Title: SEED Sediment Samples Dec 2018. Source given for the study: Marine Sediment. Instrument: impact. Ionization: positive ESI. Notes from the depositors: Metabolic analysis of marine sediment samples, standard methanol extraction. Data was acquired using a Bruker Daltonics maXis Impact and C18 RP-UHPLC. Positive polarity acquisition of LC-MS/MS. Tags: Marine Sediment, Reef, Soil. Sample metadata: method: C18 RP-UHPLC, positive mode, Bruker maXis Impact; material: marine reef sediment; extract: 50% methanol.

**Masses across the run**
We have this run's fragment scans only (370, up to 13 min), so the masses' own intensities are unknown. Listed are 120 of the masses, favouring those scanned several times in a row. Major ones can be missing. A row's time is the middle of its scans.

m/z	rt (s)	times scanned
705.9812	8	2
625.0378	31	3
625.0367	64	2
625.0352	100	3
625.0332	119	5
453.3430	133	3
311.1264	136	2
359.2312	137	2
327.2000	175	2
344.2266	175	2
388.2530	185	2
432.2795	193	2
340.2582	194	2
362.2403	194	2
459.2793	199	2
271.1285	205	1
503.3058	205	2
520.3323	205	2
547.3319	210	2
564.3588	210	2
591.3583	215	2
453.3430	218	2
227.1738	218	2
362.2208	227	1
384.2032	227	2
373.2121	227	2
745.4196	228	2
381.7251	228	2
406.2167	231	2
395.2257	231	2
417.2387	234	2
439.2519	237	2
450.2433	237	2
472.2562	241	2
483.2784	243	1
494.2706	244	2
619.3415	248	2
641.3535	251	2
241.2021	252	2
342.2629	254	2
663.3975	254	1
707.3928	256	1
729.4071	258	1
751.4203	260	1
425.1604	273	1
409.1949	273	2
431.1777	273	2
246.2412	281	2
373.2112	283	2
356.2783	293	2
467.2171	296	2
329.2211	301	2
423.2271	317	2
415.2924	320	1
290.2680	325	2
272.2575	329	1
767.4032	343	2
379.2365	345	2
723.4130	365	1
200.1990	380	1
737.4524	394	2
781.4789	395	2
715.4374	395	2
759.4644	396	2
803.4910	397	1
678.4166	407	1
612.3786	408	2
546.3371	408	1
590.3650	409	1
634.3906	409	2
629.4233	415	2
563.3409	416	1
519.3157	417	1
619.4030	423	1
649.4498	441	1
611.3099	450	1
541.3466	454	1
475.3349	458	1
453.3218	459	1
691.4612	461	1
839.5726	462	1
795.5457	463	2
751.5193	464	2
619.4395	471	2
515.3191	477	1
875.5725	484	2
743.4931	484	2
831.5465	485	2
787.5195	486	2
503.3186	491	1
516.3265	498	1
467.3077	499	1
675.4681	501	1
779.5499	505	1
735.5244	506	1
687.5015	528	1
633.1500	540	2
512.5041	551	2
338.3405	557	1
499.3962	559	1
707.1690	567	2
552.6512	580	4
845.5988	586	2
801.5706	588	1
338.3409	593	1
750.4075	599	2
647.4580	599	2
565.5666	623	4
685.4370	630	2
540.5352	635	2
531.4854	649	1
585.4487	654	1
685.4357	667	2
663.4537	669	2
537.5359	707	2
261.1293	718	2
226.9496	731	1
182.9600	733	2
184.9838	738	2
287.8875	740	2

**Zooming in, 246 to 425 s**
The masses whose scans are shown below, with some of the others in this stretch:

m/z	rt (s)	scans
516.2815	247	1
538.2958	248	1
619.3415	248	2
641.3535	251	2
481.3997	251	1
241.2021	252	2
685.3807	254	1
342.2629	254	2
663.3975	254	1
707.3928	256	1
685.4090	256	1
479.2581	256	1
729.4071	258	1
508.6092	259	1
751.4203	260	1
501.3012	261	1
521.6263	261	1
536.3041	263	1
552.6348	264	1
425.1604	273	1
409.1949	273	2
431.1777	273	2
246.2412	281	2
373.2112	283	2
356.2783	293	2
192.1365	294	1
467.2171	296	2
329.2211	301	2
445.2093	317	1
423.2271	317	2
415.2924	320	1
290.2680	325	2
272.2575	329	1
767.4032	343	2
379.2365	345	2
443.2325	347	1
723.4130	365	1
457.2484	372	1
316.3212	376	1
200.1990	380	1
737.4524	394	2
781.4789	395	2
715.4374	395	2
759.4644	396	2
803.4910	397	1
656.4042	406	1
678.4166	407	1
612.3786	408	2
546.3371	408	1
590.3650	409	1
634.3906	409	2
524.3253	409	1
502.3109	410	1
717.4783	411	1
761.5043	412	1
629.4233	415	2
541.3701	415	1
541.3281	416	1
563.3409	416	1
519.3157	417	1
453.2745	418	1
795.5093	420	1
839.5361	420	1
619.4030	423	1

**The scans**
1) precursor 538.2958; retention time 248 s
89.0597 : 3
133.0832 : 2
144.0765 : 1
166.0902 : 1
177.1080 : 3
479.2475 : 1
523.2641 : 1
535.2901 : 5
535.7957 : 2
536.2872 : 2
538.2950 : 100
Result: Small ions: 144.0765 C5H10N3O2+, 89.0597 C4H9O2+. Often a marker: 89.0597 (polyethylene glycol unit); isomers are possible. Formula: undetermined. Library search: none.

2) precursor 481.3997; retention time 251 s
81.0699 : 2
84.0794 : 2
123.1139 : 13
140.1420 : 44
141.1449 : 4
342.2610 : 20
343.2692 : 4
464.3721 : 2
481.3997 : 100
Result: Ion formula C28H53N2O4+; adduct and structure open. A better scan would help confirm this.

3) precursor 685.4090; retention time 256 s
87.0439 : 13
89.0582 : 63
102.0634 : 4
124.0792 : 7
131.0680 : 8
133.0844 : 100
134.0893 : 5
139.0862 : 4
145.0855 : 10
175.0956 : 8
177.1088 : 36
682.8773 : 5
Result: Small ions: 145.0855 C7H13O3+, 87.0439 C4H7O2+. Formula: undetermined. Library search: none.

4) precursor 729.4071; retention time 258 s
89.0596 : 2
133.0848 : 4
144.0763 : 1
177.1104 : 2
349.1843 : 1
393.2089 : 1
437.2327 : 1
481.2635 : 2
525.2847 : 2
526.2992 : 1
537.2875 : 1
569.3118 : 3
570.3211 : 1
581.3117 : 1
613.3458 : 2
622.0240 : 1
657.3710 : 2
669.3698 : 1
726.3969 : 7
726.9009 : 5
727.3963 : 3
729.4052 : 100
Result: Small ions: 144.0763 C5H10N3O2+, 89.0596 C4H9O2+. Often a marker: 89.0596 (polyethylene glycol unit); isomers are possible. Formula: undetermined. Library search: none.

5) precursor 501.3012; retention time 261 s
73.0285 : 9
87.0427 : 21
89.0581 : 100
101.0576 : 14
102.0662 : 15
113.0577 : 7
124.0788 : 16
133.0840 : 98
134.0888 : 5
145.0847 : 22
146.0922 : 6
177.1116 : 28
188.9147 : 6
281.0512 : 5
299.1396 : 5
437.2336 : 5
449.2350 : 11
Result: Small ions: 146.0922 C5H12N3O2+, 102.0662 C3H8N3O+, 73.0285 C3H5O2+. Formula: undetermined. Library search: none.

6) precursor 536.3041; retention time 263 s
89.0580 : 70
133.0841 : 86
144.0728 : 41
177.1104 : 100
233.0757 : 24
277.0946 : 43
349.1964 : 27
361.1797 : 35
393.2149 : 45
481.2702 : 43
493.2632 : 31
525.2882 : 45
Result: Tentative composition C23H47NNaO11+. This ion alone may not settle the call.

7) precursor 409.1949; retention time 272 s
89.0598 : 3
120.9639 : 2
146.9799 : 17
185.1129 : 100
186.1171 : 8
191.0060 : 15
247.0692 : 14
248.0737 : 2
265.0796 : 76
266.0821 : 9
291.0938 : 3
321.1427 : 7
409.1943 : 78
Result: Tentative composition C16H35NaO8P+. This ion alone may not settle the call.

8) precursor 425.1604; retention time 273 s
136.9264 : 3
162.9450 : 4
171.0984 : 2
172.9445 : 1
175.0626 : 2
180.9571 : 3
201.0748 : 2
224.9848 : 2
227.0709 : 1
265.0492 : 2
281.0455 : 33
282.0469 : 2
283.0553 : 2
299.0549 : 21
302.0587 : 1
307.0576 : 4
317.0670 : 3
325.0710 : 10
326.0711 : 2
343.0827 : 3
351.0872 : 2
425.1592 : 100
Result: Likely metal adduct ion. Estimated probability 0.51.

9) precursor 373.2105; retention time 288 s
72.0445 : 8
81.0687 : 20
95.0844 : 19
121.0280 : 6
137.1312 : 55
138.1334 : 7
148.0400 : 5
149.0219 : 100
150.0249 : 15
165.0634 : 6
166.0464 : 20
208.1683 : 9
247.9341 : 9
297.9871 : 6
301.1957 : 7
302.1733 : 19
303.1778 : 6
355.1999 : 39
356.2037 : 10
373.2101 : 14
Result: Losses from the precursor: H2O to 355.1999. Small ions: 72.0445 C3H6NO+. Formula: undetermined. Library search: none.

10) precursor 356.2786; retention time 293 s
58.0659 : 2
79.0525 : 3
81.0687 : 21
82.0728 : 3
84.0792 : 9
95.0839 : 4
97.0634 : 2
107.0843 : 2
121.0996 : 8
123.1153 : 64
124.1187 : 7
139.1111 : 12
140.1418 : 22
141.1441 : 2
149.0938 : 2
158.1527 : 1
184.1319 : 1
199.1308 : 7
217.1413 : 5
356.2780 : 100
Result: Tentative composition C20H38NO4+. A better scan would help confirm this.

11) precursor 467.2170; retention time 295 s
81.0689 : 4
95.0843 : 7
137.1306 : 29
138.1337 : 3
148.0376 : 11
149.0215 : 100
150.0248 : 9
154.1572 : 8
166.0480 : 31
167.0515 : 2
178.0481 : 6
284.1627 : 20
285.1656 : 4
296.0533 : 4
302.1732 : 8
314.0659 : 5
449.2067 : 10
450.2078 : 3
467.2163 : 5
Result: Tentative composition C26H31N2O6+. This ion alone may not settle the call. Much of the strong signal is not assigned to this ion.

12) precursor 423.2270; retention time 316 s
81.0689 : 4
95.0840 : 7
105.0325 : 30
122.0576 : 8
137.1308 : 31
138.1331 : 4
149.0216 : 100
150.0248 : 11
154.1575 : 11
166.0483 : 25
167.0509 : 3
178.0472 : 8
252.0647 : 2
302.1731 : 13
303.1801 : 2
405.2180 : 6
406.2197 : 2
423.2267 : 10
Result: Tentative composition C25H31N2O4+. A better scan would help confirm this. Much of the strong signal is not assigned to this ion.

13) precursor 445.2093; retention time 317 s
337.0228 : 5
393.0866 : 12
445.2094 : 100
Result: Ion formula C25H30N2NaO4+; adduct and structure open. This ion alone may not settle the call.

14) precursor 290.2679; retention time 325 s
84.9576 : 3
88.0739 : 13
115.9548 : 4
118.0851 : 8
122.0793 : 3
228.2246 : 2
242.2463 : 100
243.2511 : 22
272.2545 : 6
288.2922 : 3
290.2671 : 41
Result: Tentative composition C16H36NO3+. A better scan would help confirm this.

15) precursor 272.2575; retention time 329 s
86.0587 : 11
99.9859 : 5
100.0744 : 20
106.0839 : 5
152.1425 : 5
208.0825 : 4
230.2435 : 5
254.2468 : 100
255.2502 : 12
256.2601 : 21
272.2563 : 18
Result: Tentative composition C16H34NO2+. A better scan would help confirm this. Estimated probability 0.86.
Assigned peaks:
  272.2563 C16H34NO2+ (precursor)
  254.2468 C16H32NO+

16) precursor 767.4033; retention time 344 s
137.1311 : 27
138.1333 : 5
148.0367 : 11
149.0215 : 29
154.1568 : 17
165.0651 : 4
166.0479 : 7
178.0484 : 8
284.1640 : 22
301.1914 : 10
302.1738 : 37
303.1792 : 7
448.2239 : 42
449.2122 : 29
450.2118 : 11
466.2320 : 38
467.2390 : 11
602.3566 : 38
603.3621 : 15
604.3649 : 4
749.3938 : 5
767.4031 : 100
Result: Ion C44H55N4O8+, likely [M+H]+ of C44H54N4O8; structure open. Estimated probability 0.81.
Assigned peaks:
  767.4031 C44H55N4O8+ (precursor)
  602.3566 C36H48N3O5+
  467.2390 C23H35N2O8+
  466.2320 C26H32N3O5+
  450.2118 C23H32NO8+
  449.2122 C31H29O3+
  302.1738 C18H24NO3+
  301.1914 C18H25N2O2+
  284.1640 C18H22NO2+
  178.0484 C7H6N4O2+•
  165.0651 C8H9N2O2+

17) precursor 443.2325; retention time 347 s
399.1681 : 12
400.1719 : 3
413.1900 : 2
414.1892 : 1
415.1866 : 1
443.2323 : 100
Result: Ion formula C28H31N2O3+; adduct and structure open. A better scan would help confirm this.

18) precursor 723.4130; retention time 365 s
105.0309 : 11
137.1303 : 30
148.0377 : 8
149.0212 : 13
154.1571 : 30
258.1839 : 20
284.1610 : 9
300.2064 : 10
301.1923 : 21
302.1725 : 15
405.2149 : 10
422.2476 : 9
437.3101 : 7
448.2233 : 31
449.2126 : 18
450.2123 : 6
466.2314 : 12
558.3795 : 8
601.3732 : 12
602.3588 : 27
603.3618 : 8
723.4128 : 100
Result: Ion C43H55N4O6+, likely [M+H]+ of C43H54N4O6; structure open. Estimated probability 0.79.
Assigned peaks:
  723.4128 C43H55N4O6+ (precursor)
  602.3588 C36H48N3O5+
  601.3732 C36H49N4O4+
  466.2314 C26H32N3O5+
  448.2233 C26H30N3O4+
  437.3101 C23H41N4O4+
  422.2476 C30H32NO+
  405.2149 C22H31NO6+•
  300.2064 C18H26N3O+
  284.1610 C13H22N3O4+
  258.1839 C15H22N4+•
  148.0377 C6H4N4O+•

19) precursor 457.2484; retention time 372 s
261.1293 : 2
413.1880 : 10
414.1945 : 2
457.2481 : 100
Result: Ion formula C29H33N2O3+; adduct and structure open. A better scan would help confirm this.

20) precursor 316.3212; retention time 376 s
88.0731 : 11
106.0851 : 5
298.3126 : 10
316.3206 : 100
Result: Ion formula C19H42NO2+; adduct and structure open.

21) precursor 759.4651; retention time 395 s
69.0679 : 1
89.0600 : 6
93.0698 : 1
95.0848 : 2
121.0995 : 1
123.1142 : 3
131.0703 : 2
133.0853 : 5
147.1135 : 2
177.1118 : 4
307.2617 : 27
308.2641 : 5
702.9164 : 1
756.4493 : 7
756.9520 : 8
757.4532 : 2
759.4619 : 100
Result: Small ions: 133.0853 C6H13O3+, 131.0703 C6H11O3+, 95.0848 C7H11+, 93.0698 C7H9+, 89.0600 C4H9O2+. Often a marker: 133.0853 (polyethylene glycol unit), 89.0600 (polyethylene glycol unit); isomers are possible. Ranked ion formulas (unconfirmed): C41H68NaO11+ 0.19. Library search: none.

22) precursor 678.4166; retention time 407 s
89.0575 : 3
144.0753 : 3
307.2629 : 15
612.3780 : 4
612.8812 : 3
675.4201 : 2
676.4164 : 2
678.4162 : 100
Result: Ranked ion formulas (unconfirmed): C44H56NO5+ 0.09. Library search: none.

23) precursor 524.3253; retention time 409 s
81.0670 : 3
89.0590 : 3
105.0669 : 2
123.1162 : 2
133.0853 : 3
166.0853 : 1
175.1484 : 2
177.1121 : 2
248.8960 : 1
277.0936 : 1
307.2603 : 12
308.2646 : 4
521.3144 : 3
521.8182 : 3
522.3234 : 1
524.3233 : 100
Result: Small ions: 123.1162 C9H15+, 89.0590 C4H9O2+. Often a marker: 89.0590 (polyethylene glycol unit); isomers are possible. Formula: undetermined. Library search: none.

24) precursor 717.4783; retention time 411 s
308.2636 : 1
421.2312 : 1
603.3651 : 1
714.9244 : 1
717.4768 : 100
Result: Tentative composition C44H66N2O4P+. A better scan would help confirm this.

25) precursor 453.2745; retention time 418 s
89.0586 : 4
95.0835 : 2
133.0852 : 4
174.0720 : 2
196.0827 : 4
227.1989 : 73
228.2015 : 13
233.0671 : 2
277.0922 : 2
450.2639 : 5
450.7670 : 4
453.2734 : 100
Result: Tentative composition C27H37N2O4+. A better scan would help confirm this.

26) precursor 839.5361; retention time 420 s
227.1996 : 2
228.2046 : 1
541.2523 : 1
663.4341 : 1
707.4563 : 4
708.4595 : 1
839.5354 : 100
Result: Tentatively CCCCCCCCCCCC(=O)OCCOCCOCCOCCOCCOCCOCCOCCOCCOCCOCCOCCOCCOCCO or a related isomer (C40H80O16, [M+Na]+). Estimated probability 0.53.
Assigned peaks:
  839.5354 C40H80NaO16+ (precursor)
  707.4563 C34H68NaO13+
  227.1996 C14H27O2+

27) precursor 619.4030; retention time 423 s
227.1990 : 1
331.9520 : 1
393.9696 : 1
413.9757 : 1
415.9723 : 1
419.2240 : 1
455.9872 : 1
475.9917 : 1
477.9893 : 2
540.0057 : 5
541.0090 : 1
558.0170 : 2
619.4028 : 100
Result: Tentative composition C30H60NaO11+.

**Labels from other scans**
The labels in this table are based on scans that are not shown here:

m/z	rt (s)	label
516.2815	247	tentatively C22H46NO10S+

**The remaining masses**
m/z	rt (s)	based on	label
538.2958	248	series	probably an ethoxylated polymer, in a series with steps of C2H4O
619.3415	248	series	probably an ethoxylated polymer, in a series with steps of C2H4O
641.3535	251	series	probably an ethoxylated polymer, in a series with steps of C2H4O
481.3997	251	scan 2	probably C28H53N2O4+
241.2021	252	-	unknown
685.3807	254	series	probably an ethoxylated polymer, in a series with steps of C2H4O
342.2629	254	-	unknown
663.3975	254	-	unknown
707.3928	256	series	probably an ethoxylated polymer, in a series with steps of C2H4O
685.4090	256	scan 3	unknown
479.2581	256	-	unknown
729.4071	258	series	probably an ethoxylated polymer, in a series with steps of C2H4O
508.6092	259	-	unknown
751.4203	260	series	probably an ethoxylated polymer, in a series with steps of C2H4O
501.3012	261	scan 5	unknown
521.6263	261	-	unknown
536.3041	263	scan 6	tentatively C23H47NNaO11+
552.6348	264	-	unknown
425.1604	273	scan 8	probably a metal adduct ion
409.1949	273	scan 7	tentatively C16H35NaO8P+
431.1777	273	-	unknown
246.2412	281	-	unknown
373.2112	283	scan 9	unknown
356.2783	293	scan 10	tentatively C20H38NO4+
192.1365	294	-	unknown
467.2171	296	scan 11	tentatively C26H31N2O6+ (the spectrum may be mixed)
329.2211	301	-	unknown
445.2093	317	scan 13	probably C25H30N2NaO4+
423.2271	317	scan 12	tentatively C25H31N2O4+ (the spectrum may be mixed)
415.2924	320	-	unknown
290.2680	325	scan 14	tentatively C16H36NO3+
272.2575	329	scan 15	tentatively C16H34NO2+
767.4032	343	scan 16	probably C44H54N4O8 [M+H]+
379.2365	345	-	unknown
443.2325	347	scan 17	probably C28H31N2O3+
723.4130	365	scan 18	probably C43H54N4O6 [M+H]+
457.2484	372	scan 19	probably C29H33N2O3+
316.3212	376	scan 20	probably C19H42NO2+
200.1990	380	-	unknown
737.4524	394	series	probably an ethoxylated polymer, in a series with steps of C2H4O
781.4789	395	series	probably an ethoxylated polymer, in a series with steps of C2H4O
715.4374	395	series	probably an ethoxylated polymer, in a series with steps of C2H4O
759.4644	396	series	probably an ethoxylated polymer, in a series with steps of C2H4O
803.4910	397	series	probably an ethoxylated polymer, in a series with steps of C2H4O
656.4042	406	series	probably an ethoxylated polymer, in a series with steps of C2H4O
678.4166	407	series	probably an ethoxylated polymer, in a series with steps of C2H4O
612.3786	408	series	probably an ethoxylated polymer, in a series with steps of C2H4O
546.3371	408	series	probably an ethoxylated polymer, in a series with steps of C2H4O
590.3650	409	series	probably an ethoxylated polymer, in a series with steps of C2H4O
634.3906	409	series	probably an ethoxylated polymer, in a series with steps of C2H4O
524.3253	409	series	probably an ethoxylated polymer, in a series with steps of C2H4O
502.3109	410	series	probably an ethoxylated polymer, in a series with steps of C2H4O
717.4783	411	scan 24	tentatively C44H66N2O4P+
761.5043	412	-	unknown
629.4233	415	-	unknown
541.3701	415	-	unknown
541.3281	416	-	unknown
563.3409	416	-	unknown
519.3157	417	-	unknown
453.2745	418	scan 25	tentatively C27H37N2O4+
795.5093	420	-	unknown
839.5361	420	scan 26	tentatively CCCCCCCCCCCC(=O)OCCOCCOCCOCCOCCOCCOCCOCCOCCOCCOCCOCCOCCOCCO or an isomer, C40H80O16 [M+Na]+, usually a lab contaminant
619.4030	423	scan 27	tentatively C30H60NaO11+